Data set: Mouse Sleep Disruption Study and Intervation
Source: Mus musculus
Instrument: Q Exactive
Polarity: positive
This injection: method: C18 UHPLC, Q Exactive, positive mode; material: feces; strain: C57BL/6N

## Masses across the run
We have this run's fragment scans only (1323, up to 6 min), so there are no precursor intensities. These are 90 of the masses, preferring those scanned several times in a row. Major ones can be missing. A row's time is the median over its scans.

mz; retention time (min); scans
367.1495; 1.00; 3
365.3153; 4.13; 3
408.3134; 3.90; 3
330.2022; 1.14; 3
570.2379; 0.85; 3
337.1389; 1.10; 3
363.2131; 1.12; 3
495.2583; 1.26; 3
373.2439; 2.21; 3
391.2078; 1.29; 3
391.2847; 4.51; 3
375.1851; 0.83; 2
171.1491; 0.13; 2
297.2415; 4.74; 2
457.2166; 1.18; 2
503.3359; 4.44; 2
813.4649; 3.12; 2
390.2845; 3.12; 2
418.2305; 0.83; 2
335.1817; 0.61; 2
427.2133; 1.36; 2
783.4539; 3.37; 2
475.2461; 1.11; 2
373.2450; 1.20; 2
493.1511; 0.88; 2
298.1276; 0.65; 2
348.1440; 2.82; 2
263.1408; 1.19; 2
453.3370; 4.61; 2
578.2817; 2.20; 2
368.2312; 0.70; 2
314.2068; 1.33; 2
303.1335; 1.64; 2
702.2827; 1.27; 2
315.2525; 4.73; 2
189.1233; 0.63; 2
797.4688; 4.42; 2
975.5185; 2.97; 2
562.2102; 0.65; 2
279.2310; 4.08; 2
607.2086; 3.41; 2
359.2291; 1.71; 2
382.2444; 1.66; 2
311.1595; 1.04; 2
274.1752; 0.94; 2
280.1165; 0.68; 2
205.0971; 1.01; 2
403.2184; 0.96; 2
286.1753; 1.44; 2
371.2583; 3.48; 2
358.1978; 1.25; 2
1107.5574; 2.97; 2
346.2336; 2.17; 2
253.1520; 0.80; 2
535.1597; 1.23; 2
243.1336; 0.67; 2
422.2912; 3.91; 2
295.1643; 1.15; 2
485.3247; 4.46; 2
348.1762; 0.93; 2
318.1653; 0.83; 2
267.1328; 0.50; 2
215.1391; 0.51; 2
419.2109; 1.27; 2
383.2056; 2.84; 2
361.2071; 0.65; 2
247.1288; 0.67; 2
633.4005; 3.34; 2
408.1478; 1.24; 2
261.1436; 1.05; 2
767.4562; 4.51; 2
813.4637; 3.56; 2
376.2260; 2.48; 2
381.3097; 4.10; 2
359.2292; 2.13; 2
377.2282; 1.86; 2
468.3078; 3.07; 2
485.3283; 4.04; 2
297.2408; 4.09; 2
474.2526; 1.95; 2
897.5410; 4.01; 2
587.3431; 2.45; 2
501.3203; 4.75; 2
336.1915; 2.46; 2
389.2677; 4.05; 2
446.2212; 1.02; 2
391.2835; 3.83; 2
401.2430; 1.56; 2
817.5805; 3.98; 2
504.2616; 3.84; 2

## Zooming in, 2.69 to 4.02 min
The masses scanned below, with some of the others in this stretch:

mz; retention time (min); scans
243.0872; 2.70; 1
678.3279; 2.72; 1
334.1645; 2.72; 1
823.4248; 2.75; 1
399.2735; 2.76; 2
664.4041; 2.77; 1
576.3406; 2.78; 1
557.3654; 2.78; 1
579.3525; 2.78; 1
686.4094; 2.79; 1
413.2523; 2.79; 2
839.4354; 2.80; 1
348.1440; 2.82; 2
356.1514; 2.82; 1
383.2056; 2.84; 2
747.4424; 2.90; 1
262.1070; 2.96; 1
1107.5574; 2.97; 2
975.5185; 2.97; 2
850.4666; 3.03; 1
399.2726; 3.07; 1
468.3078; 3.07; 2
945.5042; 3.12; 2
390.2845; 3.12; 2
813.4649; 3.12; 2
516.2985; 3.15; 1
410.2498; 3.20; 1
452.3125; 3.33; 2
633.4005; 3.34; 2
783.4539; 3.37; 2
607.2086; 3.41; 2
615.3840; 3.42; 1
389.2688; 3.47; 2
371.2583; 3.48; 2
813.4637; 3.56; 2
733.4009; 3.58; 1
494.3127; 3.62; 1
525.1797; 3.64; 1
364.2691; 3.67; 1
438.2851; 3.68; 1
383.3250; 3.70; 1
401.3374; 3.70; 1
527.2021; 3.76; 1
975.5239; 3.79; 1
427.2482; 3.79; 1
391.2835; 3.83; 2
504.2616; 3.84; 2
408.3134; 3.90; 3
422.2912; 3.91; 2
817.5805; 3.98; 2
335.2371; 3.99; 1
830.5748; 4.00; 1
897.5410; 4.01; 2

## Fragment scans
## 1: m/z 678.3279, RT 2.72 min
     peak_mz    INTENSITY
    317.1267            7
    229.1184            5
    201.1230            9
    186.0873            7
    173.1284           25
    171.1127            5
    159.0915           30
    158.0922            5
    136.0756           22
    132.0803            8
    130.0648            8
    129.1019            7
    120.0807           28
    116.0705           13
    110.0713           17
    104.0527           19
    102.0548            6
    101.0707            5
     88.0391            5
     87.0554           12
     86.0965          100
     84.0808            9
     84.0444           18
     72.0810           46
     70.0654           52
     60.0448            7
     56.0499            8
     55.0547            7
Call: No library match. Formula: undetermined. Fragments with one fitting formula: 159.0915 C10H11N2+, 86.0965 C5H12N+, 84.0444 C4H6NO+, 72.0810 C4H10N+, 70.0654 C4H8N+. Commonly read as 159.0915 (tryptophan immonium), 86.0965 (leucine or isoleucine immonium), 84.0444 (glutamate or glutamine fragment), though other structures fit.

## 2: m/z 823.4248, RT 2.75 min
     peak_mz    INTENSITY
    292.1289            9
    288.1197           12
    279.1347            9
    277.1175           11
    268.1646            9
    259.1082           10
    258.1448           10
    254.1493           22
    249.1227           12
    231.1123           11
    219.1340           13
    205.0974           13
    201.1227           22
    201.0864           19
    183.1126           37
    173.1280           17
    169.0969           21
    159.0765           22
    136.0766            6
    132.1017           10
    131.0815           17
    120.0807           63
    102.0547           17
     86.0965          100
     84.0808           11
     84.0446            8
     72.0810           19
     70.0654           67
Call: Ion formula probably C37H59N8O13+.

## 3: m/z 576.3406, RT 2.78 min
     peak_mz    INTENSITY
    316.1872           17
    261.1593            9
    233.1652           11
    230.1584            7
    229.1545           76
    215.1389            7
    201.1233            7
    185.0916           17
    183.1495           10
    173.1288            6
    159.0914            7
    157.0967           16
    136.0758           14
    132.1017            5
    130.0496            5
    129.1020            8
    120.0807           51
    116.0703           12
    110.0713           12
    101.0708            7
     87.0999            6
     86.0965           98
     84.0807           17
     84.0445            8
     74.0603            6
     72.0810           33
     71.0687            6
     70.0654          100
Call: [M+H]+ of C29H45N5O7; a weak lead is CCC(C)C(NC(=O)C(CO)NC(=O)C1CCCN1C(=O)C(CC(C)C)NC(=O)C(N)Cc1ccccc1)C(=O)O or something close to it. Likely class: Polypeptides.

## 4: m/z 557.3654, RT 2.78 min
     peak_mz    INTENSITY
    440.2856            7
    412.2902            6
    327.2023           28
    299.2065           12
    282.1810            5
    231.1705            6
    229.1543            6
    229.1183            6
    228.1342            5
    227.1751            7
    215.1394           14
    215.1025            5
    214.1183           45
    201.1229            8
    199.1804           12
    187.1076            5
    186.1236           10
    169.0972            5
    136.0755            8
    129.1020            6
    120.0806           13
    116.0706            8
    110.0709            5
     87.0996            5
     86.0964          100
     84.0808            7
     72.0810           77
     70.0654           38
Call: Ion formula probably C26H49N6O7+. This ion alone may not settle the call.

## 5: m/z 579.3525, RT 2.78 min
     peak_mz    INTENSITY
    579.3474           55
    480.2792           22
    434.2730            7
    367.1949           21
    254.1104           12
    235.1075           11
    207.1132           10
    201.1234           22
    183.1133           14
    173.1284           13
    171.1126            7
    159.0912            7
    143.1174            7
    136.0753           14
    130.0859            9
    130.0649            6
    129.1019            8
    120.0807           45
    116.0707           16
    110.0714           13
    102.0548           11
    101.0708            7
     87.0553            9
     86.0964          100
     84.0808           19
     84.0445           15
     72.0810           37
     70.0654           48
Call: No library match. Formula: undetermined. Fragments with one fitting formula: 116.0707 C5H10NO2+, 86.0964 C5H12N+, 84.0808 C5H10N+, 72.0810 C4H10N+, 70.0654 C4H8N+. Commonly read as 86.0964 (leucine or isoleucine immonium), 84.0808 (lysine or pipecolate immonium), 70.0654 (proline immonium), though other structures fit.

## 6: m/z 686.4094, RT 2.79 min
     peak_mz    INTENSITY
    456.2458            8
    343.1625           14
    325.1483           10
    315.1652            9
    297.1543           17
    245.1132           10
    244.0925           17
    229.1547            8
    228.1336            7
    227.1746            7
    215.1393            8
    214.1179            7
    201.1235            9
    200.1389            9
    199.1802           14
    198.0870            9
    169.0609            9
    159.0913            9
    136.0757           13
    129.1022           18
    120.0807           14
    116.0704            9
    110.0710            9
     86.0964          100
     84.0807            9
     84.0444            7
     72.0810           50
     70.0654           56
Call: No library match. Formula: undetermined. Fragments with one fitting formula: 159.0913 C10H11N2+, 86.0964 C5H12N+, 84.0807 C5H10N+, 72.0810 C4H10N+, 70.0654 C4H8N+. Commonly read as 86.0964 (leucine or isoleucine immonium), 70.0654 (proline immonium), though other structures fit.

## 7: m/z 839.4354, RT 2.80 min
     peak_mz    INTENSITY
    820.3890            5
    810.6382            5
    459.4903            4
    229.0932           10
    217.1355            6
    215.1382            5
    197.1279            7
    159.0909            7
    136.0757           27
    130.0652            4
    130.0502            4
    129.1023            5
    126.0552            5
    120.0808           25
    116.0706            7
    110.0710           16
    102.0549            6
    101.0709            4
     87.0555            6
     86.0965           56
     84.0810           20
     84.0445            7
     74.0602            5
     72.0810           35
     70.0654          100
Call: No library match. Formula: undetermined. Fragments with one fitting formula: 116.0706 C5H10NO2+, 86.0965 C5H12N+, 84.0810 C5H10N+, 72.0810 C4H10N+, 70.0654 C4H8N+. Commonly read as 86.0965 (leucine or isoleucine immonium), 84.0810 (lysine or pipecolate immonium), 70.0654 (proline immonium), though other structures fit.

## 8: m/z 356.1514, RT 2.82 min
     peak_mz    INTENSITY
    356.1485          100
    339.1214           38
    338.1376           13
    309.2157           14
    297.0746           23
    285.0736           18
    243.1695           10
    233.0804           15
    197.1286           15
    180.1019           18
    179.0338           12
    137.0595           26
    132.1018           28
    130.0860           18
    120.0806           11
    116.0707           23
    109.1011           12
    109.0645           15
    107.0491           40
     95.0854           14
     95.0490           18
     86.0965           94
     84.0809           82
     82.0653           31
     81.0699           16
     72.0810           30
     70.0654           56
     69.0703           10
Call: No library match. Formula: undetermined. Fragments with one fitting formula: 86.0965 C5H12N+, 84.0809 C5H10N+, 82.0653 C5H8N+, 72.0810 C4H10N+, 70.0654 C4H8N+. Commonly read as 86.0965 (leucine or isoleucine immonium), 84.0809 (lysine or pipecolate immonium), 70.0654 (proline immonium), though other structures fit.

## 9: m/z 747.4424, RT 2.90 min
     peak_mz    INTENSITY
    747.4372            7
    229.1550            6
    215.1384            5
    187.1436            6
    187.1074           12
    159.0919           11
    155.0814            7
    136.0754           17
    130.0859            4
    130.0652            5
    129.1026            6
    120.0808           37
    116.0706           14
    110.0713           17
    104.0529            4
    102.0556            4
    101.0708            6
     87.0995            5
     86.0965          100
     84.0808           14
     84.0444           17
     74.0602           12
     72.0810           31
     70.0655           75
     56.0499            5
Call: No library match. Formula: undetermined. Fragments with one fitting formula: 116.0706 C5H10NO2+, 86.0965 C5H12N+, 84.0444 C4H6NO+, 72.0810 C4H10N+, 70.0655 C4H8N+. Commonly read as 86.0965 (leucine or isoleucine immonium), 84.0444 (glutamate or glutamine fragment), 70.0655 (proline immonium), though other structures fit.

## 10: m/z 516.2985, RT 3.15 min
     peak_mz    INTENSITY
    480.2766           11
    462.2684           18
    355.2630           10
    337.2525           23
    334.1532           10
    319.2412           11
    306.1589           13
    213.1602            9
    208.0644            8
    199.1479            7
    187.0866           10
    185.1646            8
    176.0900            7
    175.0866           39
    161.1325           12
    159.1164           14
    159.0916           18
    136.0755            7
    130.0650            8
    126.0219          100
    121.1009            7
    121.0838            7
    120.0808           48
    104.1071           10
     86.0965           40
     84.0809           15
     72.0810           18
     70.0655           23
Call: [M+H]+ of C26H45NO7S; a weak lead is taurohyocholic acid, CC(CCC(=O)NCCS(=O)(=O)O)C1CCC2C3C(O)C(O)C4CC(O)CCC4(C)C3CCC12C or something close to it. Likely class: Steroids and steroid derivatives.
Ranked candidates for C26H45NO7S [M+H]+: taurohyocholic acid, CC(CCC(=O)NCCS(=O)(=O)O)C1CCC2C3C(O)C(O)C4CC(O)CCC4(C)C3CCC12C (0.28) | CC(CCC(=O)NCCS(=O)(=O)O)C1CCC2C3(O)CCC4CC(O)CCC4(C)C3CC(O)C12C (0.12) | CC(CCC(=O)NCCS(=O)(=O)O)C1CCC2C3C(O)CC4CC(O)CCC4(C)C3(O)CCC12C (0.04) | something else (0.56)

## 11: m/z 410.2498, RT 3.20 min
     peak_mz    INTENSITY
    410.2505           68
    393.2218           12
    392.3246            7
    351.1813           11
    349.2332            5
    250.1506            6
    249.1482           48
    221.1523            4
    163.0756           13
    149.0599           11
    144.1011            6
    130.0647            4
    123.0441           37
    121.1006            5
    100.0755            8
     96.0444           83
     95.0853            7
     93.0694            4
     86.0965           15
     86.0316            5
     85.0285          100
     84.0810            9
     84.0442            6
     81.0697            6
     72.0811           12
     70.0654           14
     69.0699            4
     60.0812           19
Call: Likely formula C22H35NO6 ([M+H]+, ion C22H36NO6+). Likely class: Fatty Acyls.
Ranked candidates for C22H35NO6 [M+H]+: C[N+](C)(C)CC(CC(=O)[O-])OC(=O)CCCCCCCCc1ccc(O)c(O)c1 (in silico) (0.15) | C[N+](C)(C)CC(CC(=O)[O-])OC(=O)CCCCCCCCc1cc(O)cc(O)c1 (in silico) (0.07) | something else (0.78)

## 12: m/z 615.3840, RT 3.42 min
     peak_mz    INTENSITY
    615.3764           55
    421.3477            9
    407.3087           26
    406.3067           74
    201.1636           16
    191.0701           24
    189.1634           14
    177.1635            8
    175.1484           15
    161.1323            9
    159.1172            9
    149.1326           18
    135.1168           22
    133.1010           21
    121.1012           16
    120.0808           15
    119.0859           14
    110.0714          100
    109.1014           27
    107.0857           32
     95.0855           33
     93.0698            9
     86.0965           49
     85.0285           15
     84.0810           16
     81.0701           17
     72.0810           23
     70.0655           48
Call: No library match. Formula: undetermined. Fragments with one fitting formula: 109.1014 C8H13+, 107.0857 C8H11+, 95.0855 C7H11+, 86.0965 C5H12N+, 70.0655 C4H8N+. Commonly read as 86.0965 (leucine or isoleucine immonium), 70.0655 (proline immonium), though other structures fit.

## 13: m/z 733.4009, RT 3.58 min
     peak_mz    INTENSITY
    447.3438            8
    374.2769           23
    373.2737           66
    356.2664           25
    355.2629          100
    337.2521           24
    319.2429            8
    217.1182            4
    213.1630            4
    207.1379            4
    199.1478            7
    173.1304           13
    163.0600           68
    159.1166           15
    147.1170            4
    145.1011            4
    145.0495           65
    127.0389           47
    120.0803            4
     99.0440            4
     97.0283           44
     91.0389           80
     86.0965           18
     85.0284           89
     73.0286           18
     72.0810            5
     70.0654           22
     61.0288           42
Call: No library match. Formula: undetermined. Fragments with one fitting formula: 91.0389 C3H7O3+, 86.0965 C5H12N+, 85.0284 C4H5O2+, 70.0654 C4H8N+, 61.0288 C2H5O2+. Commonly read as 86.0965 (leucine or isoleucine immonium), 70.0654 (proline immonium), though other structures fit.

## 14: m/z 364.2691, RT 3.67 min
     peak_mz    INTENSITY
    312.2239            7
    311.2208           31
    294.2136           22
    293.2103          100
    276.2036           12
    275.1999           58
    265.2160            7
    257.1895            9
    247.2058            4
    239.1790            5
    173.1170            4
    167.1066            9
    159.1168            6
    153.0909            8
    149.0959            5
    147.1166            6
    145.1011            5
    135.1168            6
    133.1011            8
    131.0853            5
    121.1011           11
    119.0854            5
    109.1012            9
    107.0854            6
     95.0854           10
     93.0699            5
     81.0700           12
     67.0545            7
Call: Likely formula C18H34O6 ([M+NH4]+, ion C18H38NO6+). Likely class: Fatty Acyls.
Ranked candidates for C18H34O6 [M+NH4]+: Phloionic acid, O=C(O)CCCCCCCC(O)C(O)CCCCCCCC(=O)O (0.46) | something else (0.54)

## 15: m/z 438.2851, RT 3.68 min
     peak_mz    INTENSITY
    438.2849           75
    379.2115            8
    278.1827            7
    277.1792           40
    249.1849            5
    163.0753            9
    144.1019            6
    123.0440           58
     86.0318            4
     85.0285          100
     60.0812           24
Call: [M+H]+ of CAR 17:4;O2, C24H39NO6 (rule-based lipid annotation).

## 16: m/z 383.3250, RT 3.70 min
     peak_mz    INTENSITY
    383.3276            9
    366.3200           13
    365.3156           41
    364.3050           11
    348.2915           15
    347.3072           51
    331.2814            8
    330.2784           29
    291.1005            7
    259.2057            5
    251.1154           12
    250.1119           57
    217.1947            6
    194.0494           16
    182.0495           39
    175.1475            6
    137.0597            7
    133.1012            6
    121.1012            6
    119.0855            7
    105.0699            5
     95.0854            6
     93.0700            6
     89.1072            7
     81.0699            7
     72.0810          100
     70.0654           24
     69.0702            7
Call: Likely formula C22H42N2O3 ([M+H]+, ion C22H43N2O3+).

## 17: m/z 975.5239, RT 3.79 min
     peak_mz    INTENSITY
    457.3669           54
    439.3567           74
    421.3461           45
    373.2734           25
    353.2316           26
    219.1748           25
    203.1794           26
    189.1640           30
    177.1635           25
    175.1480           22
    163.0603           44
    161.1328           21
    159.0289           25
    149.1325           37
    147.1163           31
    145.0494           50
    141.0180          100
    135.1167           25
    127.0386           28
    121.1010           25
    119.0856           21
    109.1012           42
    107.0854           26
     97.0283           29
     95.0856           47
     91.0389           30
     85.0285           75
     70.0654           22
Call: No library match. Formula: undetermined. Fragments with one fitting formula: 149.1325 C11H17+, 147.1163 C11H15+, 109.1012 C8H13+, 95.0856 C7H11+, 85.0285 C4H5O2+.

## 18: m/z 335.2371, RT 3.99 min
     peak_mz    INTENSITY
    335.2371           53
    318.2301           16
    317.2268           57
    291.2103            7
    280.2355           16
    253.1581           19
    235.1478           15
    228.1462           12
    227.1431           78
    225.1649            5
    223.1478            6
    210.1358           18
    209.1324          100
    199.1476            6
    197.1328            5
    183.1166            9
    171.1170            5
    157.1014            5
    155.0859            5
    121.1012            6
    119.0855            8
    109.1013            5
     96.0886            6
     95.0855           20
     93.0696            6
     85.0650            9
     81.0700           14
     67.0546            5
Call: Ion formula probably C24H31O+.

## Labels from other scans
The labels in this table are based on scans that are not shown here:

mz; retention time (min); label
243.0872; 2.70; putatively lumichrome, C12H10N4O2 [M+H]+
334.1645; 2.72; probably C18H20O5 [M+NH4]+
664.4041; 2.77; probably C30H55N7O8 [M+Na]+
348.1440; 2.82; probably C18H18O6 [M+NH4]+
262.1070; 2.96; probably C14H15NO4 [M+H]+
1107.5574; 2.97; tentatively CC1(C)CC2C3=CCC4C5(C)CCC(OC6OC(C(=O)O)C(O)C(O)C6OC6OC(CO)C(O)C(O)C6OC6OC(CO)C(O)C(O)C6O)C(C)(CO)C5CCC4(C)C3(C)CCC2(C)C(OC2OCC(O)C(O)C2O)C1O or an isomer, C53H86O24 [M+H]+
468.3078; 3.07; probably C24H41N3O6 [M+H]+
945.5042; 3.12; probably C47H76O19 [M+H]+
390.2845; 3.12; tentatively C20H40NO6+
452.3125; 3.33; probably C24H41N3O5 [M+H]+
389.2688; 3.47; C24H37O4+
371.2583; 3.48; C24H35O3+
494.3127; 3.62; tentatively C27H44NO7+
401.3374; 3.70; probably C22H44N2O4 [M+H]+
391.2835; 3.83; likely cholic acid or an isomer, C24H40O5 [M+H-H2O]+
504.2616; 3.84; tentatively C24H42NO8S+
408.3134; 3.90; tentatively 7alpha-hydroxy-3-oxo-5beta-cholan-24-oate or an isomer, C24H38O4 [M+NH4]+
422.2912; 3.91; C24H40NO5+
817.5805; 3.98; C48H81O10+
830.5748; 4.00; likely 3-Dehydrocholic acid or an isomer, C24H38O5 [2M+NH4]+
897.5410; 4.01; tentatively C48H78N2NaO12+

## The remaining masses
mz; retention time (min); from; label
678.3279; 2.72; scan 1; not assigned
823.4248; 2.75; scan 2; tentatively C37H59N8O13+
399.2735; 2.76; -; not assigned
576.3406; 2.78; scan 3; tentatively CCC(C)C(NC(=O)C(CO)NC(=O)C1CCCN1C(=O)C(CC(C)C)NC(=O)C(N)Cc1ccccc1)C(=O)O or an isomer, C29H45N5O7 [M+H]+
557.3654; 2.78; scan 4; tentatively C26H49N6O7+
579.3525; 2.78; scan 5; not assigned
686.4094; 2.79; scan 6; not assigned
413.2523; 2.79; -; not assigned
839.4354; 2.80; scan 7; not assigned
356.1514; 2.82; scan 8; not assigned
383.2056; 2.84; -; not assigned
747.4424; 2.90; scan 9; not assigned
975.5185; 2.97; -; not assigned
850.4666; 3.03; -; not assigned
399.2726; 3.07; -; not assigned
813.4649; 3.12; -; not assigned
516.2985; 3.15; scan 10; tentatively taurohyocholic acid or an isomer, C26H45NO7S [M+H]+
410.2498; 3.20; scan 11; probably C22H35NO6 [M+H]+
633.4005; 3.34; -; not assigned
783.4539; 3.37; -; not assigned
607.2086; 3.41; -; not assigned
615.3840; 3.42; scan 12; not assigned
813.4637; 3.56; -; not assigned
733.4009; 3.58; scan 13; not assigned
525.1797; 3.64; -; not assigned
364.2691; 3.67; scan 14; probably C18H34O6 [M+NH4]+
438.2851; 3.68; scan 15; CAR 17:4;O2, C24H39NO6 [M+H]+
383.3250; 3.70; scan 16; probably C22H42N2O3 [M+H]+
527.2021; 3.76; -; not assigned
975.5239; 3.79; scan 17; not assigned
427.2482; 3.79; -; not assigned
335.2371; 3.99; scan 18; tentatively C24H31O+